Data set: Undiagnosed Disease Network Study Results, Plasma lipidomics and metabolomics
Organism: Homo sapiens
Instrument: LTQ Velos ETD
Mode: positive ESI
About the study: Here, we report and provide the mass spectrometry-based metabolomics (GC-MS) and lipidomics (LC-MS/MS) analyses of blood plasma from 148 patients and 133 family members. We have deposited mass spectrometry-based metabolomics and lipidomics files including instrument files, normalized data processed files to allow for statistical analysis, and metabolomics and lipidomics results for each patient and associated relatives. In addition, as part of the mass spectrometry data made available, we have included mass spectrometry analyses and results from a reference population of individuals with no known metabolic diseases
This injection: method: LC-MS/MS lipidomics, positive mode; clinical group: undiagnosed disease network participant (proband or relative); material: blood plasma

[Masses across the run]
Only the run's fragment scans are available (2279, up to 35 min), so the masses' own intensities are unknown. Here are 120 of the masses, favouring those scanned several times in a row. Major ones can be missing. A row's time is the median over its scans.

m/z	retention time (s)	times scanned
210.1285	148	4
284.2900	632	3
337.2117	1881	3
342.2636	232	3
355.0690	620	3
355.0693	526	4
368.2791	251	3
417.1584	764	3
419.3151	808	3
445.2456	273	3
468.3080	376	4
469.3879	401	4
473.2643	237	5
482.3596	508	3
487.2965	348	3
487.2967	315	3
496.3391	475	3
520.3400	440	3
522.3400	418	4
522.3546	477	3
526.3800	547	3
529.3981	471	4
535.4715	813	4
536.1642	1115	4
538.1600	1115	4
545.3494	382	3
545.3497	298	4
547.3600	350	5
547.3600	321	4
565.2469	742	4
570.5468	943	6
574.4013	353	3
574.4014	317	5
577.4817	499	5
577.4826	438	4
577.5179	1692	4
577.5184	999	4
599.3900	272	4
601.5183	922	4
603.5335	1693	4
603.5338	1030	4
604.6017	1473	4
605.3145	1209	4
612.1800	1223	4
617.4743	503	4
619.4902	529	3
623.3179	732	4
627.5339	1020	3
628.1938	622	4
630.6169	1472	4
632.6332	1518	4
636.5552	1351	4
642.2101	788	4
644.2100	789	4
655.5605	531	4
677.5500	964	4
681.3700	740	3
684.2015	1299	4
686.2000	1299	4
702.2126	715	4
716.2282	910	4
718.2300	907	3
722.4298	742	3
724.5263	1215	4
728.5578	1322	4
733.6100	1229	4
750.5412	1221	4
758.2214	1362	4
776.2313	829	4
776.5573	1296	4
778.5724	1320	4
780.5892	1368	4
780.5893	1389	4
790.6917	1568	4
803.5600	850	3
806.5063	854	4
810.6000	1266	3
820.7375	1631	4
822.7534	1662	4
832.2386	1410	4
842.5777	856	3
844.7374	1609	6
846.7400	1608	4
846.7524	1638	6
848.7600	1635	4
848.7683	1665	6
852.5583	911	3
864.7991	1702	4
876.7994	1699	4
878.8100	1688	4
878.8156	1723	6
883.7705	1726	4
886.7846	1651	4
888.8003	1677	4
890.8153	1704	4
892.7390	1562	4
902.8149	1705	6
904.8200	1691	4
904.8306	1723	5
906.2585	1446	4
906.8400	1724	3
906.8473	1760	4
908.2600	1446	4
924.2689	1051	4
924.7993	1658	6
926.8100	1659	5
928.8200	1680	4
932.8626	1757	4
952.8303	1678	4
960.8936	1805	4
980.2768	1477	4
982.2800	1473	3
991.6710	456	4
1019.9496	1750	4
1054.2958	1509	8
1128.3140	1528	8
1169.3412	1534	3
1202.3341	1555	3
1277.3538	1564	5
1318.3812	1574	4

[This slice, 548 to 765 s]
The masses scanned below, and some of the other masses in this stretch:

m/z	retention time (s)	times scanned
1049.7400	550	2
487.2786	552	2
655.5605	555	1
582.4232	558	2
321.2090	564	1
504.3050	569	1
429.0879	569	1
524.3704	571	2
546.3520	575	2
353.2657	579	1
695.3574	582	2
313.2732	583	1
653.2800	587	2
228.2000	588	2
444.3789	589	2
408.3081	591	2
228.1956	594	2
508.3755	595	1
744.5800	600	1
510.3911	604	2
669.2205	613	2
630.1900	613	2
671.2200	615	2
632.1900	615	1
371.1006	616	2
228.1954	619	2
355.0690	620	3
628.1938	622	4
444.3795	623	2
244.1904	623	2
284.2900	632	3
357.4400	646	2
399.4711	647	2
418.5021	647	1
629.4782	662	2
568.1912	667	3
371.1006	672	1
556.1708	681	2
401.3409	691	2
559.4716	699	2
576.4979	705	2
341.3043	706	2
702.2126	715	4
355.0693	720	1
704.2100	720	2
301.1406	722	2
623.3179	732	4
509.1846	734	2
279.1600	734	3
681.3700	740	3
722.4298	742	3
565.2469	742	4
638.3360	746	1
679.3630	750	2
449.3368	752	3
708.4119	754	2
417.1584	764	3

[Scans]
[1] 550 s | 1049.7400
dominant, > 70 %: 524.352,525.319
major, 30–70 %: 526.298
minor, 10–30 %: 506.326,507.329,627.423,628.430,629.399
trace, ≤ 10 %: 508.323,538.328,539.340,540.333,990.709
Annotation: Tentative composition C52H109N2O14P2+. The selected precursor is its M+2 isotope peak.

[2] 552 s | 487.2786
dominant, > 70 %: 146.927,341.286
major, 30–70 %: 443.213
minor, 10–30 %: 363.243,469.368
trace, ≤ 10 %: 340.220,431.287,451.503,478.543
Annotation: Tentative composition C23H45NaO7P+. A better scan would help confirm this.

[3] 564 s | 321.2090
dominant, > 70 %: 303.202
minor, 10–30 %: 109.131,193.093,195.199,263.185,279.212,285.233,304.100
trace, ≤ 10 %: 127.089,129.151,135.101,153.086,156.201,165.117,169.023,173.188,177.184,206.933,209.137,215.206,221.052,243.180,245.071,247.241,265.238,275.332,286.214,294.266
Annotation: Precursor loses HCl to 285.233. By mass alone: 135.101 C6H15O3+. No formula scored well. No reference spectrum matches.

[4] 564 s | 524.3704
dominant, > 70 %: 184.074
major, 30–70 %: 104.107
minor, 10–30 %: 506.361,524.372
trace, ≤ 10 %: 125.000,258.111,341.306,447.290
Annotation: LPC 18:0, C26H54NO7P, [M+H]+; lysophosphatidylcholine by its class-specific fragments. The spectrum gives chain length, not branching or attachment site.
Peak formulas, by exact mass:
  104.107: C5H14NO+
  184.074: C5H15NO4P+
  506.361: C26H53NO6P+ (H2O lost)
  524.372: precursor

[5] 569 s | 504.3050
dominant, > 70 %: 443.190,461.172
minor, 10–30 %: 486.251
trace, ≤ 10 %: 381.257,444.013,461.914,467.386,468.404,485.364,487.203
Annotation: The ion is C23H48NNaO7P+. A better scan would help confirm this. Some main peaks are unassigned, so the spectrum may be mixed.

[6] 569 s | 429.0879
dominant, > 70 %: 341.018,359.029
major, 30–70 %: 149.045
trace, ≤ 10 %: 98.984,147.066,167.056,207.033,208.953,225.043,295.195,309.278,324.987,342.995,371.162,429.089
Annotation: Likely siloxane background ion. (p = 0.95)

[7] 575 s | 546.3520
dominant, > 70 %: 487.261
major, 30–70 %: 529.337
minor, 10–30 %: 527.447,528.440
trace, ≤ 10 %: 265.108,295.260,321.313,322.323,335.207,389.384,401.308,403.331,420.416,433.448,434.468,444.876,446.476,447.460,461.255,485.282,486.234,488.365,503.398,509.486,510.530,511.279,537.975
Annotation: Elutes with scan 4, and the two masses fit one molecule, C26H54NO7P, as [M+H]+ there and [M+Na]+ here. That would make the ion C26H54NNaO7P+.

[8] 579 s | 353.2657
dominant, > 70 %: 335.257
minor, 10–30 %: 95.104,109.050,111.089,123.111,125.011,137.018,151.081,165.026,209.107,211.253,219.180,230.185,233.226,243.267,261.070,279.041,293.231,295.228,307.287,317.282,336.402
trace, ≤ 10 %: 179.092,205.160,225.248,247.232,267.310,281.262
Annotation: By mass alone: 109.050 C3H9O4+. No formula scored well. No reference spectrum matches.

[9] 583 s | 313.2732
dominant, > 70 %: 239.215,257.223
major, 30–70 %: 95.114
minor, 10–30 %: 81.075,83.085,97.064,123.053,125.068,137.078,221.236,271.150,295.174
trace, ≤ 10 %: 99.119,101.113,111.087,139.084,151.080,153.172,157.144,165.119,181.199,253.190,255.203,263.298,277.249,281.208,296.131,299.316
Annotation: The ion is C19H37O3+. A better scan would help confirm this. Some main peaks are unassigned, so the spectrum may be mixed.

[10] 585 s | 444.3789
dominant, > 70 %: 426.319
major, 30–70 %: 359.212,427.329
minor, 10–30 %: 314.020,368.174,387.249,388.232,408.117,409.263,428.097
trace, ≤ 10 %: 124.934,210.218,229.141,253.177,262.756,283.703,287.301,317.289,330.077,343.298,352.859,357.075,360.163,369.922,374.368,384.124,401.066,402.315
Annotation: Tentative composition C24H50N3O4+. A better scan would help confirm this. Some main peaks are unassigned, so the spectrum may be mixed.

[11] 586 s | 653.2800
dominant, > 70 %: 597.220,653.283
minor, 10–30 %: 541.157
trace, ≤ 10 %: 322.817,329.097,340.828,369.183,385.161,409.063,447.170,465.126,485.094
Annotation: Ion C36H40F3N2O6+; neutral C36H39F3N2O6, RDBE 17; structure open.
Peak formulas, by exact mass:
  541.157: C28H24F3N2O6+
  597.220: C32H32F3N2O6+ (C4H8 lost)
  653.283: precursor

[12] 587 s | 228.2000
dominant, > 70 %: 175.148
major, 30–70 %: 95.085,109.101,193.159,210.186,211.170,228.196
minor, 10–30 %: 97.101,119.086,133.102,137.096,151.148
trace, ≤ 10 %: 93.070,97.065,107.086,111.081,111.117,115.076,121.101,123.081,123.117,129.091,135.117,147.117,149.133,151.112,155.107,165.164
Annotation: No formula scored well. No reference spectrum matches.

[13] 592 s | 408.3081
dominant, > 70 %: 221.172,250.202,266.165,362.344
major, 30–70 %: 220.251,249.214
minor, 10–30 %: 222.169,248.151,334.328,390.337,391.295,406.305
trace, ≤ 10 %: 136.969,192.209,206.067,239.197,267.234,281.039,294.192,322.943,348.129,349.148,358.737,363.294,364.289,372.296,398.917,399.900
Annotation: Tentative composition C22H43NNaO4+. This ion alone may not settle the call. Some main peaks are unassigned, so the spectrum may be mixed.

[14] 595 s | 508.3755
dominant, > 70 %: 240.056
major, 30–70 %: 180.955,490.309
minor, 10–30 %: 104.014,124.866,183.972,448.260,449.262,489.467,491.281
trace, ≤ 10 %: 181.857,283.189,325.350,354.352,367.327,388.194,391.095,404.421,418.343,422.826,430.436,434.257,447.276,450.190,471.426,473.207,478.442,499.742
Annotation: Tentative composition C26H55NO6P+.

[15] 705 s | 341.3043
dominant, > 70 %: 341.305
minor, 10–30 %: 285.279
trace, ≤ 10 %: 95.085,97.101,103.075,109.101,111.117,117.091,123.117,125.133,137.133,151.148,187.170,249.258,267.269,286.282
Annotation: The ion is C21H41O3+. (p = 1.00). Likely class: Glycerolipids.
Peak formulas, by exact mass:
  95.085: C7H11+
  97.101: C7H13+
  103.075: C5H11O2+
  109.101: C8H13+
  111.117: C8H15+
  117.091: C6H13O2+
  123.117: C9H15+
  125.133: C9H17+
  137.133: C10H17+
  151.148: C11H19+
  187.170: C11H23O2+
  249.258: C18H33+ (C3H8O3 lost)
  267.269: C18H35O+ (C3H6O2 lost)
  285.279: C18H37O2+ (C3H4O lost)
  341.305: precursor

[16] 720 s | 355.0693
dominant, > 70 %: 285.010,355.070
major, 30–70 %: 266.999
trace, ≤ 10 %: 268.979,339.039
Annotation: Likely siloxane background ion. (p = 0.95)

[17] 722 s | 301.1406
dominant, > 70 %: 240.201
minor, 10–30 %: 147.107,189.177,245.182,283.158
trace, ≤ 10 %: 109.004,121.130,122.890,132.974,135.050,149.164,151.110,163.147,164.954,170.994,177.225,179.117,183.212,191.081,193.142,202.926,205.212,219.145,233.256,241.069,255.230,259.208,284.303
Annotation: The ion is C16H22NaO4+. A better scan would help confirm this. Some main peaks are unassigned, so the spectrum may be mixed.

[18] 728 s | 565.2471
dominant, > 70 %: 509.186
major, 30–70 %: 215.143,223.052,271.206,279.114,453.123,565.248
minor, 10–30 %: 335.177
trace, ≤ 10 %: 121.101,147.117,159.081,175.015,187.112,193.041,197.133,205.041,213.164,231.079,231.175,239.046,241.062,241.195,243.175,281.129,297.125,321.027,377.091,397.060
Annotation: Tentative composition C29H43O7P2+. (p = 0.58).
Peak formulas, by exact mass:
  159.081: C11H11O+
  175.015: C6H8O4P+
  213.164: C16H21+
  215.143: C15H19O+
  223.052: C11H12O3P+
  241.062: C11H14O4P+
  243.175: C17H23O+
  271.206: C19H27O+
  279.114: C15H20O3P+
  297.125: C15H22O4P+
  335.177: C19H28O3P+
  377.091: C15H23O7P2+
  397.060: C17H19O7P2+
  453.123: C21H27O7P2+
  509.186: C25H35O7P2+ (C4H8 lost)
  565.248: precursor

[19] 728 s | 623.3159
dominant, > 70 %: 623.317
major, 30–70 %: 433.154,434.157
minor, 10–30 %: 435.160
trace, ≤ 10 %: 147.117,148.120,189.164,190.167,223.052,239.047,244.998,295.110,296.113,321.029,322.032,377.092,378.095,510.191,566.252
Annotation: Tentative composition C33H51O7P2+. The selected precursor is its M+2 isotope peak.

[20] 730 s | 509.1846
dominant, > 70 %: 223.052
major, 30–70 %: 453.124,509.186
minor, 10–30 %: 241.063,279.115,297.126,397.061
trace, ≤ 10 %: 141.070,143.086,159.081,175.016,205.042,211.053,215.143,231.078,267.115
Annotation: Likely metal adduct ion. (p = 0.66)

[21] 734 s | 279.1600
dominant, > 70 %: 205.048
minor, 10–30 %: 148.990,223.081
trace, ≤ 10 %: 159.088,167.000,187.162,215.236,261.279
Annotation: The ion is C16H23O4+. A better scan would help confirm this. Some main peaks are unassigned, so the spectrum may be mixed.

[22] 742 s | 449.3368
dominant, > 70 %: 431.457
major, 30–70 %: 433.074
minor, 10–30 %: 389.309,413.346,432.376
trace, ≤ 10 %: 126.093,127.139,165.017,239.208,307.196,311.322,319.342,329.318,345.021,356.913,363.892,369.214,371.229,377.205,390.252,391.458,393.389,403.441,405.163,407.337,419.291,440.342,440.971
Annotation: The ion is C26H45N2O4+. A better scan would help confirm this. Some main peaks are unassigned, so the spectrum may be mixed.

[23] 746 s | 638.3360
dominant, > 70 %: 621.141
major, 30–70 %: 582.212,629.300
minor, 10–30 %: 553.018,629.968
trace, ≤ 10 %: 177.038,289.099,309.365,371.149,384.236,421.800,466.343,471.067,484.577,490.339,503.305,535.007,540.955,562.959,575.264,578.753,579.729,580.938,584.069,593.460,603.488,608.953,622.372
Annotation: The ion is C33H54NO7P2+. This ion alone may not settle the call. Some main peaks are unassigned, so the spectrum may be mixed.

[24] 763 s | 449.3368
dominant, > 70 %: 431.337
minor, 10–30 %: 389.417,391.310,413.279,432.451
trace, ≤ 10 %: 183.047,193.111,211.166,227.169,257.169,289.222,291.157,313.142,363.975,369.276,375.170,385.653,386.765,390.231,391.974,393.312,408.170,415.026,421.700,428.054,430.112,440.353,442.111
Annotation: Tentative composition C26H45N2O4+. A better scan would help confirm this. Some main peaks are unassigned, so the spectrum may be mixed.

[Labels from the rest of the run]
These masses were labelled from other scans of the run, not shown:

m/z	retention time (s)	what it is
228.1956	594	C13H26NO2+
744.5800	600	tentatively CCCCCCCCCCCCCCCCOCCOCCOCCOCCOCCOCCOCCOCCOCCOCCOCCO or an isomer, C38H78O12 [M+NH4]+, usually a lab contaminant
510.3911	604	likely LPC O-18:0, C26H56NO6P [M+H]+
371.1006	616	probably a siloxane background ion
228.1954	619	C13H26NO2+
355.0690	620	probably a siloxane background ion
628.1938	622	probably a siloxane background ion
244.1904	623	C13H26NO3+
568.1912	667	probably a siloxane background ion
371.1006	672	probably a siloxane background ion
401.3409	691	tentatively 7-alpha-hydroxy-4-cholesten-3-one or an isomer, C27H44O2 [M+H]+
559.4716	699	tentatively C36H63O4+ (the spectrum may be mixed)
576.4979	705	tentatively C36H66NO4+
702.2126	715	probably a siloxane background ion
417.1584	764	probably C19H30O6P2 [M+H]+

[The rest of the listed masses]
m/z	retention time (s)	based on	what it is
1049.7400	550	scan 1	perhaps an isotope peak of C52H109N2O14P2+
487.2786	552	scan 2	tentatively C23H45NaO7P+
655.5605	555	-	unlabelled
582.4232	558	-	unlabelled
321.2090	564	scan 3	unlabelled
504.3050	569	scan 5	probably C23H48NNaO7P+ (the spectrum may be mixed)
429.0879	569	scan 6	probably a siloxane background ion
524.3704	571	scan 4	LPC 18:0, C26H54NO7P [M+H]+
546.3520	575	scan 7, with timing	probably [M+Na]+ of the molecule that gives 524.3704 (LPC 18:0)
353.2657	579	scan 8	unlabelled
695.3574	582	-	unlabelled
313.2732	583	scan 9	probably C19H37O3+ (the spectrum may be mixed)
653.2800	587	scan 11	C36H40F3N2O6+
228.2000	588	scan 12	unlabelled
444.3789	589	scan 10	tentatively C24H50N3O4+ (the spectrum may be mixed)
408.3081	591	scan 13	tentatively C22H43NNaO4+ (the spectrum may be mixed)
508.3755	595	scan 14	tentatively C26H55NO6P+
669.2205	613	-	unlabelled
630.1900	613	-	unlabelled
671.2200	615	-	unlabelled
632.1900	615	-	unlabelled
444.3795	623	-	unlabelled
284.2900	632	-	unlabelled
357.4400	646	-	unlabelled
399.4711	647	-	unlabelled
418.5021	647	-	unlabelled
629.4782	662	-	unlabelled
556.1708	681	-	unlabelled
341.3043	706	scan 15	C21H41O3+
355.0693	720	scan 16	probably a siloxane background ion
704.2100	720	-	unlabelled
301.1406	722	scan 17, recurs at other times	probably C16H22NaO4+ (the spectrum may be mixed) (perhaps background, or a peak's tail)
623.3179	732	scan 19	perhaps an isotope peak of C33H51O7P2+
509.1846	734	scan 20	probably a metal adduct ion
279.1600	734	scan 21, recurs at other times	probably C16H23O4+ (the spectrum may be mixed) (perhaps background, or a peak's tail)
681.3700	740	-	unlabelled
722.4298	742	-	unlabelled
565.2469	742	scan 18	tentatively C29H43O7P2+
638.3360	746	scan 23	probably C33H54NO7P2+ (the spectrum may be mixed)
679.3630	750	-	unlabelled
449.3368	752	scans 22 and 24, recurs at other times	probably C26H45N2O4+ (the spectrum may be mixed) (perhaps background, or a peak's tail)
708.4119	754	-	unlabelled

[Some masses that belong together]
- At 571 s, 2 masses probably come from one molecule, LPC 18:0 (C26H54NO7P): 524.3704 [M+H]+ and 546.3520 [M+Na]+.